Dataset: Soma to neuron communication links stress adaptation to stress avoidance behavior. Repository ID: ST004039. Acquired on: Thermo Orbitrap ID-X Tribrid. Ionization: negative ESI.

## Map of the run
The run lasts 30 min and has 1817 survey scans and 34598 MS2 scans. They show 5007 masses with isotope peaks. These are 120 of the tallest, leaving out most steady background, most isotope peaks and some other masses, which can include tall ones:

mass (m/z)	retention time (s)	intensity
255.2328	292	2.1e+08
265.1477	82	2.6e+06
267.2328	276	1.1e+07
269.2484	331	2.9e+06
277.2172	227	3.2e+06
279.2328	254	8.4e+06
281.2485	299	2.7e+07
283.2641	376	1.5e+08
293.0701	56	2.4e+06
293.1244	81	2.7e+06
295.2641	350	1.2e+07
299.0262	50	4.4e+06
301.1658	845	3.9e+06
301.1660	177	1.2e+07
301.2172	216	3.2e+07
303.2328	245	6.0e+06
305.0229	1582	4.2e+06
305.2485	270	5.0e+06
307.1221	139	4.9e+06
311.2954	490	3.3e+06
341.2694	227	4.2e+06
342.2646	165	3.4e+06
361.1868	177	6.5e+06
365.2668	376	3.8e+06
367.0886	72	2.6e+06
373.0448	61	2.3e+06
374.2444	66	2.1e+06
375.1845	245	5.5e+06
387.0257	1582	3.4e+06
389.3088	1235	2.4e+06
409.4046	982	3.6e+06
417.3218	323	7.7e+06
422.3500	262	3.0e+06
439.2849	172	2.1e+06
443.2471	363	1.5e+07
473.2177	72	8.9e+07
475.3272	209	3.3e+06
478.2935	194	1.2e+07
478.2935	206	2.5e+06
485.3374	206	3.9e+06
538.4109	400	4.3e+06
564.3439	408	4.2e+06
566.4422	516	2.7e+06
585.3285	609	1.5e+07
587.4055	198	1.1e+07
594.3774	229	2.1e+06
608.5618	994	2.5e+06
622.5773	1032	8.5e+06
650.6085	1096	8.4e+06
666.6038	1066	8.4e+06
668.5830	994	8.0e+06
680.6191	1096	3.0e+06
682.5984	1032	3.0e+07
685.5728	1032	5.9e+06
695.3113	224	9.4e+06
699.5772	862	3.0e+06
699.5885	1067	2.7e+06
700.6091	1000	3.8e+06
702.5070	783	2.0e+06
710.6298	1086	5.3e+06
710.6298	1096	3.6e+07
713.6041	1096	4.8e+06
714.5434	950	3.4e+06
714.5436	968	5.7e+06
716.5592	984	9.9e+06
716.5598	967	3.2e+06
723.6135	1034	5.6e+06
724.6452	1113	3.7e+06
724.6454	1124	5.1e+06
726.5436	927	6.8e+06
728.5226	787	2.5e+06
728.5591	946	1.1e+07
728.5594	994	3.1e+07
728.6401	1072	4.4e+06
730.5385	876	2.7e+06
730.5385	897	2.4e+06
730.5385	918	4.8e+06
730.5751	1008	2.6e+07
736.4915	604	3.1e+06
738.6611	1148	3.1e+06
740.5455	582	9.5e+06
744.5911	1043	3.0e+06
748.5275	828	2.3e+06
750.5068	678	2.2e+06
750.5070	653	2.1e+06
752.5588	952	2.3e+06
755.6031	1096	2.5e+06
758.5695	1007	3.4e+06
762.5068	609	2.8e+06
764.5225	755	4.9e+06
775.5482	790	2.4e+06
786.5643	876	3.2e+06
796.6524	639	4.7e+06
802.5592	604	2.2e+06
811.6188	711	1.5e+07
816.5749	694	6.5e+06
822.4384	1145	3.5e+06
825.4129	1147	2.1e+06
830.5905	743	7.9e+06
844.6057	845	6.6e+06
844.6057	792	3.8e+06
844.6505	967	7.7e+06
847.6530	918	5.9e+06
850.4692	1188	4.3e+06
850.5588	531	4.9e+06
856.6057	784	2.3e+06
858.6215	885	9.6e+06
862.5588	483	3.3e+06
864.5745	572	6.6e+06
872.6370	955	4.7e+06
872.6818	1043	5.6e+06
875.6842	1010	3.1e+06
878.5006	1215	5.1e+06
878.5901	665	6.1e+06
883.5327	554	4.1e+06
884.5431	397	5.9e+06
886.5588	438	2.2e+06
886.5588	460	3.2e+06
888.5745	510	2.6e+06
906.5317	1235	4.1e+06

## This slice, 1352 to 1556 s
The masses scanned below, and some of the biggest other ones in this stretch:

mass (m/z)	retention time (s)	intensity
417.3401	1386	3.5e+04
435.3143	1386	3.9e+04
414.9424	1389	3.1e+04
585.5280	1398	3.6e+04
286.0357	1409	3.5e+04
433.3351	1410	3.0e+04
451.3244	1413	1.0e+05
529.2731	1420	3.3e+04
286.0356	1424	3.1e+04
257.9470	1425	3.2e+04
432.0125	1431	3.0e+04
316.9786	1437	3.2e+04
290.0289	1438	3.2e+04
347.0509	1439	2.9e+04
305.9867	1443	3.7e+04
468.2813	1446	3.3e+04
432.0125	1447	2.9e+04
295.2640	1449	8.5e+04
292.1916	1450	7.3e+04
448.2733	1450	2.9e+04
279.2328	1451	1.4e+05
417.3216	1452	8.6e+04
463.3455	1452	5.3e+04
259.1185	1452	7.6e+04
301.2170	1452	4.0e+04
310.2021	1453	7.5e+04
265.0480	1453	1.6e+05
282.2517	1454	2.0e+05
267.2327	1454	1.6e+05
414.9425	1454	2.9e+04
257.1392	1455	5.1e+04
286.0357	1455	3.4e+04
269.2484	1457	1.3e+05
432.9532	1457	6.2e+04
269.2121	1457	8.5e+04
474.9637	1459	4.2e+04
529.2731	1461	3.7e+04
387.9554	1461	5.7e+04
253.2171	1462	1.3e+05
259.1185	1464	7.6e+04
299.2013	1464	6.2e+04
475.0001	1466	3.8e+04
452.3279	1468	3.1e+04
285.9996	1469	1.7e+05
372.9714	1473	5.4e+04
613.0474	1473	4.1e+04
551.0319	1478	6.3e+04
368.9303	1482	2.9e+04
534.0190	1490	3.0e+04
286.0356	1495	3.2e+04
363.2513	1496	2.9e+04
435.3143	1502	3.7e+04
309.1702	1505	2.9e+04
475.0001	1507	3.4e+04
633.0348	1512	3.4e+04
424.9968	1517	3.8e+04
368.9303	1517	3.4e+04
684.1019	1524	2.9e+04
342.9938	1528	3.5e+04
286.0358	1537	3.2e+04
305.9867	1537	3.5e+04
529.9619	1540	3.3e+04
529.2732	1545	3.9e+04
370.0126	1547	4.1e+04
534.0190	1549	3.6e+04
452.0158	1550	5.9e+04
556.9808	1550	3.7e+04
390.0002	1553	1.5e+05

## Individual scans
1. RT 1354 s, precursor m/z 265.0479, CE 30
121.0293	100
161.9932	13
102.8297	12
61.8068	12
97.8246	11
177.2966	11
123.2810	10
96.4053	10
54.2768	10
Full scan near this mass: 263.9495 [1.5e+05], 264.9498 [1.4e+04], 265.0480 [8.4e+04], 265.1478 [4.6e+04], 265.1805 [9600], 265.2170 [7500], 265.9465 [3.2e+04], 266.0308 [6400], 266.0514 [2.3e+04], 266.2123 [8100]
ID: Best ion formula, uncertain: C14H8F3O2-. This scan alone may not settle the call. (p = 0.74) The spectrum may be mixed.
Annotated peaks:
  121.0293 C7H5O2- (loss of C7H3F3)
Structure candidates for C14H9F3O2 [M-H]-, most likely first:
  4-[4-(trifluoromethyl)phenoxy]benzaldehyde, O=Cc1ccc(Oc2ccc(C(F)(F)F)cc2)cc1, p=0.11
  none of these, p=0.89

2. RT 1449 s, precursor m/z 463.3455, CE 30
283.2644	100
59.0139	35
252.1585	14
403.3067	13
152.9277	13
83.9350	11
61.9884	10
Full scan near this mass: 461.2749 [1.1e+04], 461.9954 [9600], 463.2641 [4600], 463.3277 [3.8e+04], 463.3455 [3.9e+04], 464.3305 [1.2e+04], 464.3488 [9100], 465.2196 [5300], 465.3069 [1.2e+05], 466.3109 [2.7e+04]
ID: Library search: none. Ranked ion formulas (unconfirmed): C25H51O5S- 0.24. The spectrum may be mixed.

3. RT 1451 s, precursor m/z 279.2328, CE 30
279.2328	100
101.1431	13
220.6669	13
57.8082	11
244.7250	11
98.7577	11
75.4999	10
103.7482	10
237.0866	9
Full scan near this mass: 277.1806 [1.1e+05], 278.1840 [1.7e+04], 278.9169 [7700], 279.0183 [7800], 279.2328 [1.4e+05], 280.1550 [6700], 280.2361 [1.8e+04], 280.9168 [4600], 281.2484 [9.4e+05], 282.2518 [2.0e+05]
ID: The ion is C18H31O2-. This scan alone may not settle the call.

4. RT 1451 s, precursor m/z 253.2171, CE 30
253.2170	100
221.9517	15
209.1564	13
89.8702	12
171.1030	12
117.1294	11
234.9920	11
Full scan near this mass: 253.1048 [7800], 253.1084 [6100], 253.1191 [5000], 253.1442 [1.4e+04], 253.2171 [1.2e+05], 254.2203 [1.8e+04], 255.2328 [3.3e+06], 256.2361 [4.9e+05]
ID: Best ion formula, uncertain: C16H29O2-.

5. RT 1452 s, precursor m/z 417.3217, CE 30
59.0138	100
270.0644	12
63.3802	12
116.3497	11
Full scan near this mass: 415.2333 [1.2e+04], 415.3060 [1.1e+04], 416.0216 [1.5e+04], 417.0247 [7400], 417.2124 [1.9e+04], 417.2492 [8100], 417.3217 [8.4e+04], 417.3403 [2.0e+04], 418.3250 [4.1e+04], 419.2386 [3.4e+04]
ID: The ion is C23H45O6-. This scan alone may not settle the call. (p = 0.97).
Annotated peaks:
  59.0138 C2H3O2-

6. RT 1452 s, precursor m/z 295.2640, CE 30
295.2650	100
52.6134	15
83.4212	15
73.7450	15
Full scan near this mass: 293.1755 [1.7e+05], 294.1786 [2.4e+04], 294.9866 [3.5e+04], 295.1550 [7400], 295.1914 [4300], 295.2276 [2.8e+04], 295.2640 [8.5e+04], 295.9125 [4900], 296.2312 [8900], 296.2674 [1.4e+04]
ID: Best ion formula, uncertain: C19H35O2-. This scan alone may not settle the call.

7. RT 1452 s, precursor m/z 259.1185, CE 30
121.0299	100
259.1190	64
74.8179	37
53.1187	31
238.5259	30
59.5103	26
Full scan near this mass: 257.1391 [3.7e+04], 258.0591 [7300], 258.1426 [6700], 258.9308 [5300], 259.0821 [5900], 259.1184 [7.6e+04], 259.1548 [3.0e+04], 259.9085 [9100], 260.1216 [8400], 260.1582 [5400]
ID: The ion is C12H19O6-. This scan alone may not settle the call.

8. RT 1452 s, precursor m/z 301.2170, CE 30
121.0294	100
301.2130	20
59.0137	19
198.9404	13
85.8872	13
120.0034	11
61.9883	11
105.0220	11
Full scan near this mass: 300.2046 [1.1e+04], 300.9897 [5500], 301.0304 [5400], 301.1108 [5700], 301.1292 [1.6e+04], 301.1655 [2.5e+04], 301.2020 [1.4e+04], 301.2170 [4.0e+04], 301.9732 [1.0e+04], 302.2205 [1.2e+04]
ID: The ion is C20H29O2-. This scan alone may not settle the call. (p = 0.96) The spectrum may be mixed.
Annotated peaks:
  59.0137 C2H3O2-
  121.0294 C7H5O2- (loss of C13H24)

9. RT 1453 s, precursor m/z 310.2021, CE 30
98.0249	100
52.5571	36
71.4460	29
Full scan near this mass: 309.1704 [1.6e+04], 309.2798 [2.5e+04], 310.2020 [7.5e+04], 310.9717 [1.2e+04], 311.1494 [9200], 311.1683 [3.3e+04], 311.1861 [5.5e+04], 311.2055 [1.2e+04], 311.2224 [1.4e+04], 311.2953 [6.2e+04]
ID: The ion is C17H28NO4-. This scan alone may not settle the call. (p = 0.91).
Annotated peaks:
  98.0249 C4H4NO2-
Structure candidates for C17H29NO4 [M-H]-, most likely first:
  N-[(3S)-2,6-dioxooxan-3-yl]dodecanamide, CCCCCCCCCCCC(=O)NC1CCC(=O)OC1=O, p=0.15
  none of these, p=0.85

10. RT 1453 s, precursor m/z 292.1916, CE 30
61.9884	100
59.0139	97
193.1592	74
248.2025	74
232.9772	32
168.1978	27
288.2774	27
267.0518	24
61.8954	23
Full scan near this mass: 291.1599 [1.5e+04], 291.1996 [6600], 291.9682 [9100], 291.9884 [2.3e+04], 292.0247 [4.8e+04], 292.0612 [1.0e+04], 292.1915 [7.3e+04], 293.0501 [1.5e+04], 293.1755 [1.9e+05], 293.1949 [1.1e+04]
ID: Best ion formula, uncertain: C17H26NO3-. This ion alone may not settle the call. (p = 0.79) The spectrum may be mixed.
Annotated peaks:
  59.0139 C2H3O2-
  193.1592 C13H21O- (loss of C4H5NO2)
  248.2025 C16H26NO- (loss of CO2)

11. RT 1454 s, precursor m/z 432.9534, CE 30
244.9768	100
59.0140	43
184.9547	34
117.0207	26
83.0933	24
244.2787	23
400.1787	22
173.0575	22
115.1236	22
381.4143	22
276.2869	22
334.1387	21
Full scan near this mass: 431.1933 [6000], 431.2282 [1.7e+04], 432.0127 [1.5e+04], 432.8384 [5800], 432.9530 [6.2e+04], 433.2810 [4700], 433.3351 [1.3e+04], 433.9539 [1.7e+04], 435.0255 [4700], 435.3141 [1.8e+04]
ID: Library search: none. No formula scored well.

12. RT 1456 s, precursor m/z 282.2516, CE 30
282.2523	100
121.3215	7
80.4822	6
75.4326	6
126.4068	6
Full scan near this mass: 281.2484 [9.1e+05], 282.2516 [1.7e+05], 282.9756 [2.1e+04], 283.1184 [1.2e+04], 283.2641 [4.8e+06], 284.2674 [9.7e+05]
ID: Best ion formula, uncertain: C18H33O2-. What was isolated is the M+1 isotope of that ion.

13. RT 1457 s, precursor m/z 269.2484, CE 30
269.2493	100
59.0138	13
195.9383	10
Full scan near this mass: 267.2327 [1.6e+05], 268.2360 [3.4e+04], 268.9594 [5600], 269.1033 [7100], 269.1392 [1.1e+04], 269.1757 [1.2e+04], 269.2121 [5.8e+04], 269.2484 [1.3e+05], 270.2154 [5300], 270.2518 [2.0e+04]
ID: C17H33O2-; most likely C17H34O2 as [M-H]-. No structure assigned. This scan alone may not settle the call. (p = 0.73).
Annotated peaks:
  59.0138 C2H3O2-
  269.2493 C17H33O2- precursor

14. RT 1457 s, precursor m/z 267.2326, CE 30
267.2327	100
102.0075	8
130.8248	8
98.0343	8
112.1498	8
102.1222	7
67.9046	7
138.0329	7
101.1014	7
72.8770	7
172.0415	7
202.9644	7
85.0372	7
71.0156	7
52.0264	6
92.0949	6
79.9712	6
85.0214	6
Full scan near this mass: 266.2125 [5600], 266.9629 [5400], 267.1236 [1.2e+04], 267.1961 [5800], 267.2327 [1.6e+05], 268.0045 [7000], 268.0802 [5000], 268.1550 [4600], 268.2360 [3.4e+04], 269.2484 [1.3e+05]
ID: Best ion formula, uncertain: C17H31O2-. This scan alone may not settle the call.

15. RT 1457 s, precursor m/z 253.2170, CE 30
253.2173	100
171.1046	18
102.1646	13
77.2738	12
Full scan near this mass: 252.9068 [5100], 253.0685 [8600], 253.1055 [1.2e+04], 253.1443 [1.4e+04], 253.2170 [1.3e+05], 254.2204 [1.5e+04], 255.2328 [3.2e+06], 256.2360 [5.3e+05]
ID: Best ion formula, uncertain: C16H29O2-. This scan alone may not settle the call.

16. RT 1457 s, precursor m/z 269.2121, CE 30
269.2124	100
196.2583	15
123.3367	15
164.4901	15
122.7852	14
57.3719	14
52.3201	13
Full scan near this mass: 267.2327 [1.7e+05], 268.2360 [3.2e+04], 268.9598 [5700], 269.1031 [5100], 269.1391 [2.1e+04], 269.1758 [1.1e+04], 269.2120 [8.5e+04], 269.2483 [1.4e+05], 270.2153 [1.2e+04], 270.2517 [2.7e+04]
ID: Best ion formula, uncertain: C16H29O3-. This scan alone may not settle the call. The spectrum may be mixed.

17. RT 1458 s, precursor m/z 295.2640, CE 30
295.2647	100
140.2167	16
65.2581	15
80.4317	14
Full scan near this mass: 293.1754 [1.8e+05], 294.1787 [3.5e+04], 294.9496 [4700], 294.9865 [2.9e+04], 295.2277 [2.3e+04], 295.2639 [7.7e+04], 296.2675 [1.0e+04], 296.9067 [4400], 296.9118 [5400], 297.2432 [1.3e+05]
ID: Best ion formula, uncertain: C19H35O2-. This scan alone may not settle the call.

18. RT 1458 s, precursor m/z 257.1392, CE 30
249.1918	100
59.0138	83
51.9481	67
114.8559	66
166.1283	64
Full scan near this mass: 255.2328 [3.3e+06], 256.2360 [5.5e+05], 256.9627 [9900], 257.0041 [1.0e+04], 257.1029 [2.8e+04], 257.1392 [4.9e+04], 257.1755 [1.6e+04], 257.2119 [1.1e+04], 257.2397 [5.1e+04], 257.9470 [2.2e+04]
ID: Best ion formula, uncertain: C13H21O5-. This scan alone may not settle the call. The spectrum may be mixed.

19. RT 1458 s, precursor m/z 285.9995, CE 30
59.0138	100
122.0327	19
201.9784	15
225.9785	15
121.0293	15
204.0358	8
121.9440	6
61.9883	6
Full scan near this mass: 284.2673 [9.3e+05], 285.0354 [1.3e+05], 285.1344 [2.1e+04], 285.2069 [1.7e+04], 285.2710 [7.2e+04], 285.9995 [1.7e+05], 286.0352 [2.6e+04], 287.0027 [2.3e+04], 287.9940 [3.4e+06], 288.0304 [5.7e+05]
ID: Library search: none. Ranked ion formulas (unconfirmed): C11H6F2NO4S- 0.14. Losses from the precursor: C2H4O2 to 225.9785.

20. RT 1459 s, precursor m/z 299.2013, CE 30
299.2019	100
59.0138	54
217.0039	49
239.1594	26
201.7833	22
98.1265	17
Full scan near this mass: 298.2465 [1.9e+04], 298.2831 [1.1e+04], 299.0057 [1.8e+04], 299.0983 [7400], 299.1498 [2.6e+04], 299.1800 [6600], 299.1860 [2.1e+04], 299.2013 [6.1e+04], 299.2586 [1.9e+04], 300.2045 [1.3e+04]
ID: Best ion formula, uncertain: C20H27O2-. This scan alone may not settle the call. The spectrum may be mixed.

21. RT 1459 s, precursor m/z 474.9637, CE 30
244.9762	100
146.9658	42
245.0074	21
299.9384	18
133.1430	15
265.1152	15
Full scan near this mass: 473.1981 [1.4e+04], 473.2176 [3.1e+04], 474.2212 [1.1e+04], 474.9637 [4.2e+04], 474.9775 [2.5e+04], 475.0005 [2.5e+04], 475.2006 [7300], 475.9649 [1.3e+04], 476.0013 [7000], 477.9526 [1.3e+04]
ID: Reads as inorganic or metal-containing ion. (p = 0.65) The spectrum may be mixed.

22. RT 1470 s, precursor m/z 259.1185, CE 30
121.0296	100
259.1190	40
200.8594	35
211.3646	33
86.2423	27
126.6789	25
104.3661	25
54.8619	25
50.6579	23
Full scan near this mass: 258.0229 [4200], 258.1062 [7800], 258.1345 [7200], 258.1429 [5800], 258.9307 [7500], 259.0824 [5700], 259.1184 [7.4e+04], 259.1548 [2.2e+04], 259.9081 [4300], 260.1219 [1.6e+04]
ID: The ion is C12H19O6-. This scan alone may not settle the call. Some main peaks are unassigned, so the spectrum may be mixed.

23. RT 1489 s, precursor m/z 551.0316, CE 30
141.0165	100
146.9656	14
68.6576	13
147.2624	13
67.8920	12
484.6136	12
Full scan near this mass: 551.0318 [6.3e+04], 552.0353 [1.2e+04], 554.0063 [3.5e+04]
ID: Probably not a sample metabolite as such: salt cluster ion, C14H21O14Na6-. This scan alone may not settle the call. (p = 0.74)

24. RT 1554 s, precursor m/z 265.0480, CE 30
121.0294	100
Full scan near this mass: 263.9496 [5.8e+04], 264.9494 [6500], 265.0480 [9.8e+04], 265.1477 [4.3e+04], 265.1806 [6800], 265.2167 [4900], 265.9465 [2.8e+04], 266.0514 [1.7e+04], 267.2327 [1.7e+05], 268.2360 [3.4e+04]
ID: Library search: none. Ranked ion formulas (unconfirmed): C9H14O7P- 0.84. Top candidate: [M-H]- of C9H15O7P.

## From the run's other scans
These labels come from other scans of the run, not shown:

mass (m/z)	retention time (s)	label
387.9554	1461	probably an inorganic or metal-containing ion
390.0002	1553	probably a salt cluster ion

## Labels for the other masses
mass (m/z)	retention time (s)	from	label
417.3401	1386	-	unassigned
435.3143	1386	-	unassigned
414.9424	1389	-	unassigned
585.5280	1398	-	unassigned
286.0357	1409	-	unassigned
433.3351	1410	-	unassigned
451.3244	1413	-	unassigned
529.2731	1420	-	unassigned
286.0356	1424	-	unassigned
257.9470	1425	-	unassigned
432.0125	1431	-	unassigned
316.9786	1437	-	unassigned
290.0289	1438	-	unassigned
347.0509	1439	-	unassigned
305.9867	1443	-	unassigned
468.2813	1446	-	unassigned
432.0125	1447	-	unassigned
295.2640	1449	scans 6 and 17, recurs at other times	tentatively C19H35O2- (perhaps background, or a peak's tail)
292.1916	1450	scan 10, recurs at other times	tentatively C17H26NO3- (the spectrum may be mixed) (perhaps background, or a peak's tail)
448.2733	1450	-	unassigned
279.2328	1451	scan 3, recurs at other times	probably C18H31O2- (perhaps background, or a peak's tail)
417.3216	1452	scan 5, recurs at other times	probably C23H45O6- (perhaps background, or a peak's tail)
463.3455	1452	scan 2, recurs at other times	unassigned (perhaps background, or a peak's tail)
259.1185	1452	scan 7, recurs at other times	probably C12H19O6- (perhaps background, or a peak's tail)
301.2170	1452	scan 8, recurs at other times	probably C20H29O2- (the spectrum may be mixed) (perhaps background, or a peak's tail)
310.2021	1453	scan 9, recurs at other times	probably C17H28NO4- (perhaps background, or a peak's tail)
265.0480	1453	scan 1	tentatively C14H8F3O2- (the spectrum may be mixed)
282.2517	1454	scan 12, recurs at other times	perhaps an isotope peak of C18H33O2- (perhaps background, or a peak's tail)
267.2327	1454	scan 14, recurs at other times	tentatively C17H31O2- (perhaps background, or a peak's tail)
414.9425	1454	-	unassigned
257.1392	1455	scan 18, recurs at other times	tentatively C13H21O5- (the spectrum may be mixed) (perhaps background, or a peak's tail)
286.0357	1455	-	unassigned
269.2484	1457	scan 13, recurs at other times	probably C17H34O2 [M-H]- (perhaps background, or a peak's tail)
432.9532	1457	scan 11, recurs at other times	unassigned (perhaps background, or a peak's tail)
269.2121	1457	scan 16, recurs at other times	tentatively C16H29O3- (the spectrum may be mixed) (perhaps background, or a peak's tail)
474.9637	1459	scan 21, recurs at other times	probably an inorganic or metal-containing ion (perhaps background, or a peak's tail)
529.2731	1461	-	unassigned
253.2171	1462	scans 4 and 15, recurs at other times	tentatively C16H29O2- (perhaps background, or a peak's tail)
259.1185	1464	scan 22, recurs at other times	probably C12H19O6- (the spectrum may be mixed) (perhaps background, or a peak's tail)
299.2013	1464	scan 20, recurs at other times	tentatively C20H27O2- (the spectrum may be mixed) (perhaps background, or a peak's tail)
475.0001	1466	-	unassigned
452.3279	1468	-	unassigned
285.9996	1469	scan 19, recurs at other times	unassigned (perhaps background, or a peak's tail)
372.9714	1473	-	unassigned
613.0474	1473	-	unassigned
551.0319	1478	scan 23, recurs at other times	probably a salt cluster ion (perhaps background, or a peak's tail)
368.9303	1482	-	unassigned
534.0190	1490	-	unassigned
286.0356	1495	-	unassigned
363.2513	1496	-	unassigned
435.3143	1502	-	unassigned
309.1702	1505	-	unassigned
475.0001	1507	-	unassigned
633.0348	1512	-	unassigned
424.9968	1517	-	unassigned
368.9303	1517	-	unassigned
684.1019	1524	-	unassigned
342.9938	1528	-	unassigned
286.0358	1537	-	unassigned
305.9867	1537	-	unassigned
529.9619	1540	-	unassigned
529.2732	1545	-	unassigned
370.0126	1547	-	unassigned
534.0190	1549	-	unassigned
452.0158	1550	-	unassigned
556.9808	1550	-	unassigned